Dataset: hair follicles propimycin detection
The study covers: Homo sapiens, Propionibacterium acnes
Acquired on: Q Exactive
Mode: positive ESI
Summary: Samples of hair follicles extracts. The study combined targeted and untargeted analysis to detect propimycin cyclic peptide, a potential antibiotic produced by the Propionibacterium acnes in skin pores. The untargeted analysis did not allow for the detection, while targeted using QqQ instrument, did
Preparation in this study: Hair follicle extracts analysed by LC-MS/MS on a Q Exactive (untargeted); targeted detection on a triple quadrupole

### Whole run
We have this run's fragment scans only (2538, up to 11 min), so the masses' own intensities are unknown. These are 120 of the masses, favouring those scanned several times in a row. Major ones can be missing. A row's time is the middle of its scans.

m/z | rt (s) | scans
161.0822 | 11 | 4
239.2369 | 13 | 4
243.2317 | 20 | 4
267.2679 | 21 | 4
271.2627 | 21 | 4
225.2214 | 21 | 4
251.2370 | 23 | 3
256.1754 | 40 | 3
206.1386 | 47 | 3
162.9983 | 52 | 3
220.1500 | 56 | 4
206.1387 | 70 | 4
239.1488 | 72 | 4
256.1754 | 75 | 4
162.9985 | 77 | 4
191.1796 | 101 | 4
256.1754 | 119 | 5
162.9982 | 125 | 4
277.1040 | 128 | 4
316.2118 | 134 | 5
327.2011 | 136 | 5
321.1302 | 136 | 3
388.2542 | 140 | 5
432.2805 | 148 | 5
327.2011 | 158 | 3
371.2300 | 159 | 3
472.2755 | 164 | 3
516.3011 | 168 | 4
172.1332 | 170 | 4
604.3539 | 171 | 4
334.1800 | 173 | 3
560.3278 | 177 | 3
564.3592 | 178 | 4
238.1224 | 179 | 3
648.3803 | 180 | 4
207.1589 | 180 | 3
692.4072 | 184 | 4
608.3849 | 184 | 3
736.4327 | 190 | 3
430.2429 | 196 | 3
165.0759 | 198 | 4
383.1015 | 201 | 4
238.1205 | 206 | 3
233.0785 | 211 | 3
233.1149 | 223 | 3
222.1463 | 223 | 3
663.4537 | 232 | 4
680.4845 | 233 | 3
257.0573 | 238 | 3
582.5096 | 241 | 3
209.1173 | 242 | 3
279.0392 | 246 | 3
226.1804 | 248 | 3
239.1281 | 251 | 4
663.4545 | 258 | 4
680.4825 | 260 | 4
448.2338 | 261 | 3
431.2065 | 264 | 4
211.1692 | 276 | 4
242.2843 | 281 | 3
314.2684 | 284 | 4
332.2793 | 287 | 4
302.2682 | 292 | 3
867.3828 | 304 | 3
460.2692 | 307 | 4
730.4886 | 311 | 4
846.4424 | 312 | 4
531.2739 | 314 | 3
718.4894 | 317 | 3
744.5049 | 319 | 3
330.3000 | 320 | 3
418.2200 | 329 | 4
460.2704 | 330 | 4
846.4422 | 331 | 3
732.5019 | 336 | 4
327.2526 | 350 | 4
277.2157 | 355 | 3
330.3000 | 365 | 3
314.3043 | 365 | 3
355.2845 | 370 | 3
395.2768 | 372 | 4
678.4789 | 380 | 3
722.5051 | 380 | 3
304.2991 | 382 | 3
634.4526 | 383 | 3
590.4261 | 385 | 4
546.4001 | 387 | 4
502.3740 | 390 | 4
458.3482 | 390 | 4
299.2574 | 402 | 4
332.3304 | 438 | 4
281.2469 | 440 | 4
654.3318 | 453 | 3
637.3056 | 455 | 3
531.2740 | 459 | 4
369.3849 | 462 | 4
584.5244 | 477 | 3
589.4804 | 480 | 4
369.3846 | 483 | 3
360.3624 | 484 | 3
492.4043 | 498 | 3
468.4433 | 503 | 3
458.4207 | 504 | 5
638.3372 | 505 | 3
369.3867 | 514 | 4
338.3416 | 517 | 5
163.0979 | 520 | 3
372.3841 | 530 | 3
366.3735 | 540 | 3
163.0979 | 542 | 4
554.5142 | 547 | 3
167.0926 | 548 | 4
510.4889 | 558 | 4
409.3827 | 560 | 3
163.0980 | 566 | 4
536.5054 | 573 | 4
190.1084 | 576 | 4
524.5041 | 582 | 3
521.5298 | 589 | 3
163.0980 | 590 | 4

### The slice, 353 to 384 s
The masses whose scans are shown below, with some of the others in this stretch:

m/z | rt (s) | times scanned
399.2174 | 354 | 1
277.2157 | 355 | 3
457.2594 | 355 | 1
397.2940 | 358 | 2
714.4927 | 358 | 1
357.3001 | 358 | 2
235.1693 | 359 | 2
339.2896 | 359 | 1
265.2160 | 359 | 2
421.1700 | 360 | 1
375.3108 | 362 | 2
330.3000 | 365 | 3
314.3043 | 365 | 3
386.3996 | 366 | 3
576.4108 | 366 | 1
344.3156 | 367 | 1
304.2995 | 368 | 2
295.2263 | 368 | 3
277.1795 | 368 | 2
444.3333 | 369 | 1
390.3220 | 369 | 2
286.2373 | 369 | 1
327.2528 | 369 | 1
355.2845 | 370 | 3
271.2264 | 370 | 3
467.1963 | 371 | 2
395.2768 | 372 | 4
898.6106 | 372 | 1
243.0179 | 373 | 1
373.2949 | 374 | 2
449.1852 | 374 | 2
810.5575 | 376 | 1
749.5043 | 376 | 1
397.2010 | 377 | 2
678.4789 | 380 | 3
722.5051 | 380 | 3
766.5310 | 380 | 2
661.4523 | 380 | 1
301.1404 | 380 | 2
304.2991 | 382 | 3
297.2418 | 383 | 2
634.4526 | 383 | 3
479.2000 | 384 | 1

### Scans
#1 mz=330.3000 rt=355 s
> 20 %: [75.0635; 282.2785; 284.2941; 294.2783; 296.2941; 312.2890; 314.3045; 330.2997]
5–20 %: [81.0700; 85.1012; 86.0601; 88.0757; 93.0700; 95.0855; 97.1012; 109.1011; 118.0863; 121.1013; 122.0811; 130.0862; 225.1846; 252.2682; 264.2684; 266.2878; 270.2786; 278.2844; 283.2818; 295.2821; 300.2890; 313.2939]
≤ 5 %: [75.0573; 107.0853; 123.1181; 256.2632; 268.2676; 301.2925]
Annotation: Ion formula probably C19H40NO3+. (p = 0.74).
Annotated peaks:
  81.0700 C6H9+
  85.1012 C6H13+
  86.0601 C4H8NO+
  88.0757 C4H10NO+
  93.0700 C7H9+
  95.0855 C7H11+
  97.1012 C7H13+
  107.0853 C8H11+
  109.1011 C8H13+
  118.0863 C5H12NO2+
  122.0811 C4H12NO3+
  130.0862 C6H12NO2+
  252.2682 C17H34N+ (C2H6O3 lost)
  256.2632 C16H34NO+ (C3H6O2 lost)
  264.2684 C18H34N+
  270.2786 C17H36NO+ (C2H4O2 lost)
  282.2785 C18H36NO+ (CH4O2 lost)
  284.2941 C18H38NO+ (CH2O2 lost)
  294.2783 C19H36NO+ (2 H2O lost)
  300.2890 C18H38NO2+ (CH2O lost)
  312.2890 C19H38NO2+ (H2O lost)
  330.2997 precursor

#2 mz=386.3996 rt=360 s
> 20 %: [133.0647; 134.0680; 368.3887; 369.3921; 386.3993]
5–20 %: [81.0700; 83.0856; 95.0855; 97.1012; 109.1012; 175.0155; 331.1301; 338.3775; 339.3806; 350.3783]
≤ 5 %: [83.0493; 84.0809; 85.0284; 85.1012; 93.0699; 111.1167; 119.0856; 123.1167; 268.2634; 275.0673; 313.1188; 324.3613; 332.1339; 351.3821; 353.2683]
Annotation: Ion C24H52NO2+, likely [M+H]+ of C24H51NO2; structure open. (p = 0.95).
Annotated peaks:
  81.0700 C6H9+
  83.0856 C6H11+
  95.0855 C7H11+
  97.1012 C7H13+
  109.1012 C8H13+
  324.3613 C22H46N+ (C2H6O2 lost)
  338.3775 C23H48N+ (CH4O2 lost)
  350.3783 C24H48N+ (2 H2O lost)
  368.3887 C24H50NO+ (H2O lost)
  386.3993 precursor

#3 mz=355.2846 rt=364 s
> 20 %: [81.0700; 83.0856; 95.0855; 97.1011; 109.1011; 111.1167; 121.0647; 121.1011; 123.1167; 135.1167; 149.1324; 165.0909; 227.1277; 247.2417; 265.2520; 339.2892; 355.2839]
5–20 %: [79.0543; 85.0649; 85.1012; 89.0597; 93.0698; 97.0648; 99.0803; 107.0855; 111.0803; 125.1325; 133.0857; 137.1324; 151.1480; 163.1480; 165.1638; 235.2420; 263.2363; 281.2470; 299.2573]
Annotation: Composition C21H39O4+; not identified further. (p = 0.98).
Annotated peaks:
  79.0543 C6H7+
  81.0700 C6H9+
  83.0856 C6H11+
  85.0649 C5H9O+
  85.1012 C6H13+
  93.0698 C7H9+
  95.0855 C7H11+
  97.0648 C6H9O+
  97.1011 C7H13+
  99.0803 C6H11O+
  107.0855 C8H11+
  109.1011 C8H13+
  111.0803 C7H11O+
  111.1167 C8H15+
  121.0647 C8H9O+
  125.1325 C9H17+
  137.1324 C10H17+
  149.1324 C11H17+
  151.1480 C11H19+
  163.1480 C12H19+
  165.0909 C10H13O2+
  165.1638 C12H21+
  227.1277 C12H19O4+
  235.2420 C17H31+
  247.2417 C18H31+
  263.2363 C18H31O+ (C3H8O3 lost)
  265.2520 C18H33O+ (C3H6O3 lost)
  281.2470 C18H33O2+ (C3H6O2 lost)
  299.2573 C18H35O3+ (C3H4O lost)
  355.2839 precursor

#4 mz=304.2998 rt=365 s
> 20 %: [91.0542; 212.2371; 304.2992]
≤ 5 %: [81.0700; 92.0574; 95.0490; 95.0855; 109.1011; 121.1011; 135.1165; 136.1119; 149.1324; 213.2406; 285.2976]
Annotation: [M]+ of C21H38N: Benzododecinium, CCCCCCCCCCCC[N+](C)(C)Cc1ccccc1, or an isomer much like it. (p = 0.94).
Annotated peaks:
  91.0542 C7H7+
  95.0855 C7H11+
  109.1011 C8H13+
  136.1119 C9H14N+
  212.2371 C14H30N+ (C7H8 lost)
  304.2992 precursor

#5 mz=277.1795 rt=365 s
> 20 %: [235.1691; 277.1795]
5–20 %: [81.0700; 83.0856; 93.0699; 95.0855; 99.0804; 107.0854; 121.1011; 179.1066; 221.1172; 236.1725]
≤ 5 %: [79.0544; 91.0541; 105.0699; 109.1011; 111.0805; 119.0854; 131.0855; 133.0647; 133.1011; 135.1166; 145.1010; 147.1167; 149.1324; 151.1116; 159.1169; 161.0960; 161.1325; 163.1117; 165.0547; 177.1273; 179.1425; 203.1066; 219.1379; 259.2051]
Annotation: Composition C17H25O3+; not identified further. (p = 1.00).
Chance of each structure for C17H24O3 [M+H]+:
  CC(=O)OC=C1C=C(C(C)(C)C)C(=O)C(C(C)(C)C)=C1 (0.25)
  (3,6-ditert-butyl-2-formylphenyl) acetate, CC(=O)Oc1c(C(C)(C)C)ccc(C(C)(C)C)c1C=O (0.03)
  none of these (0.72)
Annotated peaks:
  81.0700 C6H9+
  83.0856 C6H11+
  93.0699 C7H9+
  95.0855 C7H11+
  99.0804 C6H11O+
  107.0854 C8H11+
  133.1011 C10H13+
  161.0960 C11H13O+
  179.1066 C11H15O2+ (C6H10O lost)
  221.1172 C13H17O3+ (C4H8 lost)
  235.1691 C15H23O2+ (C2H2O lost)
  277.1795 precursor

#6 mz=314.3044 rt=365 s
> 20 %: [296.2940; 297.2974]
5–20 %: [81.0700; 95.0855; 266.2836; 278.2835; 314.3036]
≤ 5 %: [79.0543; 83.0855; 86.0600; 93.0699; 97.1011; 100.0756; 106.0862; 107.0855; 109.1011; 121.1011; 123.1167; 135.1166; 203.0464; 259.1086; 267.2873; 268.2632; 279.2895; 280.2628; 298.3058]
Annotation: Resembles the [M+H]+ spectrum of SPB 18:0;O (m/z 286.3104); the precursor differs by +CO. So [M+H]+ of C19H39NO2. The scaffold is a hypothesis.
Annotated peaks:
  83.0855 C6H11+
  97.1011 C7H13+
  296.2940 C19H38NO+ (H2O lost)
  314.3036 precursor

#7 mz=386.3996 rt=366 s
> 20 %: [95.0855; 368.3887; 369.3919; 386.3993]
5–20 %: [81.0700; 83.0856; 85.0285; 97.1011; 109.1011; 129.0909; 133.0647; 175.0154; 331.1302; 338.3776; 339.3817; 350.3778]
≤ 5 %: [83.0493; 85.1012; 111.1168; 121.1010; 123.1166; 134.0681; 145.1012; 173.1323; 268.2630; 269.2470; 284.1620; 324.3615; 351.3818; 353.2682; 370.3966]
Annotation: Ion C24H52NO2+, likely [M+H]+ of C24H51NO2; structure open. (p = 0.95).
Annotated peaks:
  81.0700 C6H9+
  83.0856 C6H11+
  95.0855 C7H11+
  97.1011 C7H13+
  109.1011 C8H13+
  129.0909 C7H13O2+
  324.3615 C22H46N+ (C2H6O2 lost)
  338.3776 C23H48N+ (CH4O2 lost)
  350.3778 C24H48N+ (2 H2O lost)
  368.3887 C24H50NO+ (H2O lost)
  386.3993 precursor

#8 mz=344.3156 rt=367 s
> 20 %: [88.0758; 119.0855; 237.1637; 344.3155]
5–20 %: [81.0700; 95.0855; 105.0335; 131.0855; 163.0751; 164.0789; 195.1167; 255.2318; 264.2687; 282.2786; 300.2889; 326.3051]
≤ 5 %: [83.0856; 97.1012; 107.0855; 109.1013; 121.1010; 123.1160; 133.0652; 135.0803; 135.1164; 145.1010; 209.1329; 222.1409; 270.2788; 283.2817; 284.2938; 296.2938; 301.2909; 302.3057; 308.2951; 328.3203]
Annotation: Ion formula probably C20H42NO3+. (p = 0.69).
Annotated peaks:
  81.0700 C6H9+
  83.0856 C6H11+
  88.0758 C4H10NO+
  95.0855 C7H11+
  109.1013 C8H13+
  119.0855 C9H11+
  131.0855 C10H11+
  135.0803 C9H11O+
  145.1010 C11H13+
  255.2318 C16H31O2+ (C4H11NO lost)
  264.2687 C18H34N+
  282.2786 C18H36NO+ (C2H6O2 lost)
  284.2938 C18H38NO+ (C2H4O2 lost)
  300.2889 C18H38NO2+ (C2H4O lost)
  308.2951 C20H38NO+ (2 H2O lost)
  326.3051 C20H40NO2+ (H2O lost)
  344.3155 precursor

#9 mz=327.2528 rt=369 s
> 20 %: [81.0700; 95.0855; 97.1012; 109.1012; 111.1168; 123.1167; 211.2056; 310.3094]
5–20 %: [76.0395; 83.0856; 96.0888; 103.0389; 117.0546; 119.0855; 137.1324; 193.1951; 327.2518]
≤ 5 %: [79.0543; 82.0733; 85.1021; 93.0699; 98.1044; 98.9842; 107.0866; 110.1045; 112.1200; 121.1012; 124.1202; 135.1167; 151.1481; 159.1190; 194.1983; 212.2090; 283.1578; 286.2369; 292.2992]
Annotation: Composition C19H35O4+; not identified further. (p = 1.00).
Annotated peaks:
  81.0700 C6H9+
  83.0856 C6H11+
  93.0699 C7H9+
  95.0855 C7H11+
  97.1012 C7H13+
  103.0389 C4H7O3+
  109.1012 C8H13+
  111.1168 C8H15+
  117.0546 C5H9O3+
  119.0855 C9H11+
  137.1324 C10H17+
  193.1951 C14H25+
  211.2056 C14H27O+
  327.2518 precursor

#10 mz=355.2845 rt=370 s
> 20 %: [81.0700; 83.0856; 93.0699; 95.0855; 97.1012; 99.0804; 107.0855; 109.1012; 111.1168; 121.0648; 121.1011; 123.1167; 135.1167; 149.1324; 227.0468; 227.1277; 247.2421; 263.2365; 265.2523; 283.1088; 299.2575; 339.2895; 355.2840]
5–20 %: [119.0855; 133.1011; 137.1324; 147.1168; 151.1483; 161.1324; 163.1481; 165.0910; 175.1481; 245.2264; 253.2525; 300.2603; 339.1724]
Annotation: Composition C21H39O4+; not identified further. (p = 1.00).
Annotated peaks:
  81.0700 C6H9+
  83.0856 C6H11+
  93.0699 C7H9+
  95.0855 C7H11+
  97.1012 C7H13+
  99.0804 C6H11O+
  107.0855 C8H11+
  109.1012 C8H13+
  111.1168 C8H15+
  119.0855 C9H11+
  121.0648 C8H9O+
  133.1011 C10H13+
  137.1324 C10H17+
  147.1168 C11H15+
  149.1324 C11H17+
  151.1483 C11H19+
  161.1324 C12H17+
  163.1481 C12H19+
  165.0910 C10H13O2+
  175.1481 C13H19+
  227.1277 C12H19O4+
  245.2264 C18H29+
  247.2421 C18H31+
  253.2525 C17H33O+
  263.2365 C18H31O+ (C3H8O3 lost)
  265.2523 C18H33O+ (C3H6O3 lost)
  299.2575 C18H35O3+ (C3H4O lost)
  355.2840 precursor

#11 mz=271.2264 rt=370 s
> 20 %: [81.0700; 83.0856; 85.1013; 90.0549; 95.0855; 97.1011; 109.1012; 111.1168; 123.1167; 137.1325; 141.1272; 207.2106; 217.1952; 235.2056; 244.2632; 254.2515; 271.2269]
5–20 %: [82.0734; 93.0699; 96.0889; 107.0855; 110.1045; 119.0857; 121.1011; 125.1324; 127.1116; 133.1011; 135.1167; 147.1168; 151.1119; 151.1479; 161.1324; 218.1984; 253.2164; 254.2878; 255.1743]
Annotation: Ion C16H31O3+, likely [M+H]+ of C16H30O3; structure open. (p = 0.91).
Annotated peaks:
  81.0700 C6H9+
  83.0856 C6H11+
  85.1013 C6H13+
  93.0699 C7H9+
  95.0855 C7H11+
  97.1011 C7H13+
  107.0855 C8H11+
  109.1012 C8H13+
  111.1168 C8H15+
  119.0857 C9H11+
  125.1324 C9H17+
  127.1116 C8H15O+
  133.1011 C10H13+
  137.1325 C10H17+
  141.1272 C9H17O+
  147.1168 C11H15+
  151.1479 C11H19+
  207.2106 C15H27+ (CH2O2 + H2O lost)
  217.1952 C16H25+ (3 H2O lost)
  235.2056 C16H27O+ (2 H2O lost)
  253.2164 C16H29O2+ (H2O lost)
  271.2269 precursor

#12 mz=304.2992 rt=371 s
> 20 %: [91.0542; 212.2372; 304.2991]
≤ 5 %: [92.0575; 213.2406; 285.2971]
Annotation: [M]+ of C21H38N: Benzododecinium, CCCCCCCCCCCC[N+](C)(C)Cc1ccccc1, or an isomer much like it. (p = 0.95). Class: Benzene and substituted derivatives.
Annotated peaks:
  91.0542 C7H7+
  212.2372 C14H30N+ (C7H8 lost)
  304.2991 precursor

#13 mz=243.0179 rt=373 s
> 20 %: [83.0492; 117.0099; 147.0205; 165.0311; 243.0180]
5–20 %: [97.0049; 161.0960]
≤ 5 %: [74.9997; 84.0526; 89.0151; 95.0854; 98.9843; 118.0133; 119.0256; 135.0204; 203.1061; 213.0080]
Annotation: Reads as calcium adduct ion (CaC9H10NO3Na+). (p = 0.63)

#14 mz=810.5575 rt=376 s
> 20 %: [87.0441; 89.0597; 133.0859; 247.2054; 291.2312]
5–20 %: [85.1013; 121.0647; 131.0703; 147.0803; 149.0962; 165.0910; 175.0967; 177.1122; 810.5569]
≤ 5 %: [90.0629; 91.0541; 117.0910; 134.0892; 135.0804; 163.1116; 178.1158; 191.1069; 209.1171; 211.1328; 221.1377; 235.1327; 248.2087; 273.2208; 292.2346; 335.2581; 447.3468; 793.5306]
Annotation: [M+NH4]+ of C41H76O14; a weak lead is CCCCCCCCCc1ccc(OCCOCCOCCOCCOCCOCCOCCOCCOCCOCCOCCOCCOCCO)cc1 or something close to it. (p = 0.52). Class: Phenol ethers.
Chance of each structure for C41H76O14 [M+NH4]+:
  CCCCCCCCCc1ccc(OCCOCCOCCOCCOCCOCCOCCOCCOCCOCCOCCOCCOCCO)cc1 (0.23)
  CCCCCCC(C)(C)c1ccc(OCCOCCOCCOCCOCCOCCOCCOCCOCCOCCOCCOCCOCCO)cc1 (0.05)
  CCC(C)CCC(CC)c1ccc(OCCOCCOCCOCCOCCOCCOCCOCCOCCOCCOCCOCCOCCO)cc1 (0.05)
  CCCCCC(C)(CC)c1ccc(OCCOCCOCCOCCOCCOCCOCCOCCOCCOCCOCCOCCOCCO)cc1 (0.03)
  none of these (0.64)
Annotated peaks:
  85.1013 C6H13+
  87.0441 C4H7O2+
  89.0597 C4H9O2+
  121.0647 C8H9O+
  131.0703 C6H11O3+
  133.0859 C6H13O3+
  147.0803 C10H11O+
  149.0962 C10H13O+
  165.0910 C10H13O2+
  175.0967 C8H15O4+
  177.1122 C8H17O4+
  247.2054 C17H27O+
  291.2312 C19H31O2+
  335.2581 C21H35O3+
  810.5569 precursor

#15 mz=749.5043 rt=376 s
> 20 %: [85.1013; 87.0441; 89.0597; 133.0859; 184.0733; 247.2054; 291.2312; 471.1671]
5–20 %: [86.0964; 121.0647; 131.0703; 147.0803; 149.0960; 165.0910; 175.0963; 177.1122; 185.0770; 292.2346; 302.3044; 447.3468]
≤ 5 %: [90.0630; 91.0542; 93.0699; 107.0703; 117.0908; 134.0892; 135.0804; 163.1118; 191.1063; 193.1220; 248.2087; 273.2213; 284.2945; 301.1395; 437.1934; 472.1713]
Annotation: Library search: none. Formula: undetermined. By mass alone: 89.0597 C4H9O2+, 87.0441 C4H7O2+, 86.0964 C5H12N+, 85.1013 C6H13+. Often a marker: 89.0597 (polyethylene glycol unit); isomers are possible.

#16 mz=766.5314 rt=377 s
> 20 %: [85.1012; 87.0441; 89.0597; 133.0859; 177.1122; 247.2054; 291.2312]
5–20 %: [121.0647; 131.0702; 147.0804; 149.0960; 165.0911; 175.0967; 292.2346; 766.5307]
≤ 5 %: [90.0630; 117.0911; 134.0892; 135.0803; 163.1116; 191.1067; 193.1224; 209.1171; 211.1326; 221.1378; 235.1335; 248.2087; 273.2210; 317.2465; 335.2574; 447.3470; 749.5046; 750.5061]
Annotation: [M+NH4]+ of C39H72O13; a weak lead is CCCCCCCCCc1ccc(OCCOCCOCCOCCOCCOCCOCCOCCOCCOCCOCCOCCO)cc1 or something close to it. (p = 0.52).
Chance of each structure for C39H72O13 [M+NH4]+:
  CCCCCCCCCc1ccc(OCCOCCOCCOCCOCCOCCOCCOCCOCCOCCOCCOCCO)cc1 (0.33)
  CCCCCCC(C)(C)c1ccc(OCCOCCOCCOCCOCCOCCOCCOCCOCCOCCOCCOCCO)cc1 (0.04)
  none of these (0.63)
Annotated peaks:
  85.1012 C6H13+
  87.0441 C4H7O2+
  89.0597 C4H9O2+
  121.0647 C8H9O+
  131.0702 C6H11O3+
  133.0859 C6H13O3+
  147.0804 C10H11O+
  149.0960 C10H13O+
  165.0911 C10H13O2+
  175.0967 C8H15O4+
  177.1122 C8H17O4+
  247.2054 C17H27O+
  273.2210 C19H29O+
  291.2312 C19H31O2+
  335.2574 C21H35O3+
  749.5046 C39H73O13+ (NH3 lost)
  766.5307 precursor

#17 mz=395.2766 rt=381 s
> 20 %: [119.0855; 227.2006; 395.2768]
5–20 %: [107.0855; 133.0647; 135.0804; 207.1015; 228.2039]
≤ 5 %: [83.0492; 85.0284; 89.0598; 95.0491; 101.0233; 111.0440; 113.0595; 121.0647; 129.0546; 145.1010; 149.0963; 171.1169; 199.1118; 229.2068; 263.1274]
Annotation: Tentatively the lipid MG 18:1;O (C21H40O5, [M+Na]+). Another ion of the same compound would help confirm this. (p = 0.59).
Annotated peaks:
  83.0492 C5H7O+
  95.0491 C6H7O+
  101.0233 C4H5O3+
  107.0855 C8H11+
  111.0440 C6H7O2+
  119.0855 C9H11+
  129.0546 C6H9O3+
  133.0647 C9H9O+
  135.0804 C9H11O+
  227.2006 C14H27O2+
  395.2768 precursor

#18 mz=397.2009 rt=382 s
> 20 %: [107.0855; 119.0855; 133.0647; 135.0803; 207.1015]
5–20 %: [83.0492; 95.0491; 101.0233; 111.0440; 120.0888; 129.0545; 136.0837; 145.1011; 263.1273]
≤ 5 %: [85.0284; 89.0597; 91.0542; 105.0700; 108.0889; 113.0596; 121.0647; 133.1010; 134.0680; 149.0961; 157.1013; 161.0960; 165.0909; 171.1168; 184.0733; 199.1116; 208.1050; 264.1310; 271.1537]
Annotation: Ion C24H29O5+, likely [M+H]+ of C24H28O5; structure open. (p = 0.73).
Annotated peaks:
  83.0492 C5H7O+
  85.0284 C4H5O2+
  95.0491 C6H7O+
  101.0233 C4H5O3+
  107.0855 C8H11+
  111.0440 C6H7O2+
  113.0596 C6H9O2+
  119.0855 C9H11+
  121.0647 C8H9O+
  129.0545 C6H9O3+
  133.0647 C9H9O+
  135.0803 C9H11O+
  145.1011 C11H13+
  149.0961 C10H13O+
  199.1116 C14H15O+
  207.1015 C12H15O3+
  263.1273 C15H19O4+

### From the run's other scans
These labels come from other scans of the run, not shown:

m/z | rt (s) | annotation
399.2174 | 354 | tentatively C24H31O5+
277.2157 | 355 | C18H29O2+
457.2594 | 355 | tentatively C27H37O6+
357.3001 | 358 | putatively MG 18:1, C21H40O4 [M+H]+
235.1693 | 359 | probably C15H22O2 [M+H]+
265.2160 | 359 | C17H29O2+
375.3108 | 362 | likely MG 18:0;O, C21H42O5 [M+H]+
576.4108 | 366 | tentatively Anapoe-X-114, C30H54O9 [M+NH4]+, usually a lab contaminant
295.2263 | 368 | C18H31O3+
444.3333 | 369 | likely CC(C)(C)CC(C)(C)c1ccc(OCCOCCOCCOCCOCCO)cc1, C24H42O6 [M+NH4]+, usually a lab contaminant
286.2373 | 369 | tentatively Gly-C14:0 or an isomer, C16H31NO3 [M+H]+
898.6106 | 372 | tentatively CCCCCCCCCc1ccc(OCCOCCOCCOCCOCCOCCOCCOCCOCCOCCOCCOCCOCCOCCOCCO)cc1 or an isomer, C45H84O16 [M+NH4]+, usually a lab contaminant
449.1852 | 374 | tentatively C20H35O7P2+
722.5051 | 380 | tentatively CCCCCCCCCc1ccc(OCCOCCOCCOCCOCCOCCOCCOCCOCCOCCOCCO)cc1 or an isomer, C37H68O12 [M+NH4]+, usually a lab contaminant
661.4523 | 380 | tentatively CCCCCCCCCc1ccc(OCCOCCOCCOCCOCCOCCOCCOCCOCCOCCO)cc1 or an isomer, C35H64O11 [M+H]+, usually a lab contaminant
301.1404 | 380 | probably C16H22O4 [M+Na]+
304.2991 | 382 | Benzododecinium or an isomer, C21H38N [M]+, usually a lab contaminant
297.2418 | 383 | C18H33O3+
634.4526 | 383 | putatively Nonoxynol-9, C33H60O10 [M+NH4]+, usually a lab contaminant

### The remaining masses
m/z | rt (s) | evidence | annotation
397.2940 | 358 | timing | probably [M+Na]+ of the molecule that gives 375.3108 (likely MG 18:0;O)
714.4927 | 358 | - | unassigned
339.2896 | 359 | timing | probably [M+H-H2O]+ of the molecule that gives 357.3001 (putatively MG 18:1)
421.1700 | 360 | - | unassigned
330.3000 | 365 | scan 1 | tentatively C19H40NO3+
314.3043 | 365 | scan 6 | probably C19H39NO2 [M+H]+
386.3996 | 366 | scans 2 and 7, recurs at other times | probably C24H51NO2 [M+H]+ (perhaps background, or a peak's tail)
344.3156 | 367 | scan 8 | tentatively C20H42NO3+
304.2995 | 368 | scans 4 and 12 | Benzododecinium or an isomer, C21H38N [M]+, usually a lab contaminant
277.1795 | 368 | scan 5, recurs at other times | C17H25O3+ (perhaps background, or a peak's tail)
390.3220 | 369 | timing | probably [M+NH4]+ of the molecule that gives 395.2768 (tentatively MG 18:1;O)
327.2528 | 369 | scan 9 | C19H35O4+
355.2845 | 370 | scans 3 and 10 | C21H39O4+
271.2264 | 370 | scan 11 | probably C16H30O3 [M+H]+
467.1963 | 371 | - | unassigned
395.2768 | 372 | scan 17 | tentatively MG 18:1;O, C21H40O5 [M+Na]+
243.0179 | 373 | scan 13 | probably a calcium adduct ion
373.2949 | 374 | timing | probably [M+H]+ of the molecule that gives 395.2768 (tentatively MG 18:1;O)
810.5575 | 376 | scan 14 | tentatively CCCCCCCCCc1ccc(OCCOCCOCCOCCOCCOCCOCCOCCOCCOCCOCCOCCOCCO)cc1 or an isomer, C41H76O14 [M+NH4]+, usually a lab contaminant
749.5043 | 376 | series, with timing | probably [M+H]+ of the molecule that gives 766.5310 (C39H72O13), usually a lab contaminant
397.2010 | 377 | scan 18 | probably C24H28O5 [M+H]+
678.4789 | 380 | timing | probably [M+NH4]+ of the molecule that gives 661.4523 (C35H64O11), usually a lab contaminant
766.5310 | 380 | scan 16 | tentatively CCCCCCCCCc1ccc(OCCOCCOCCOCCOCCOCCOCCOCCOCCOCCOCCOCCO)cc1 or an isomer, C39H72O13 [M+NH4]+, usually a lab contaminant
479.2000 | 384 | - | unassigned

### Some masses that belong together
- At 358 s, 2 masses probably come from one molecule, putatively MG 18:1 (C21H40O4): 357.3001 [M+H]+ and 339.2896 [M+H-H2O]+.
- At 362 s, 2 masses probably come from one molecule, likely MG 18:0;O (C21H42O5): 375.3108 [M+H]+ and 397.2940 [M+Na]+.
- At 372 s, 3 masses probably come from one molecule, tentatively MG 18:1;O (C21H40O5): 395.2768 [M+Na]+, 373.2949 [M+H]+ and 390.3220 [M+NH4]+.
- At 380 s, 2 masses probably come from one molecule, tentatively CCCCCCCCCc1ccc(OCCOCCOCCOCCOCCOCCOCCOCCOCCOCCOCCOCCO)cc1 or an isomer (C39H72O13), usually a lab contaminant: 766.5310 [M+NH4]+ and 749.5043 [M+H]+.
- At 380 s, 2 masses probably come from one molecule, tentatively CCCCCCCCCc1ccc(OCCOCCOCCOCCOCCOCCOCCOCCOCCOCCO)cc1 or an isomer (C35H64O11), usually a lab contaminant: 661.4523 [M+H]+ and 678.4789 [M+NH4]+.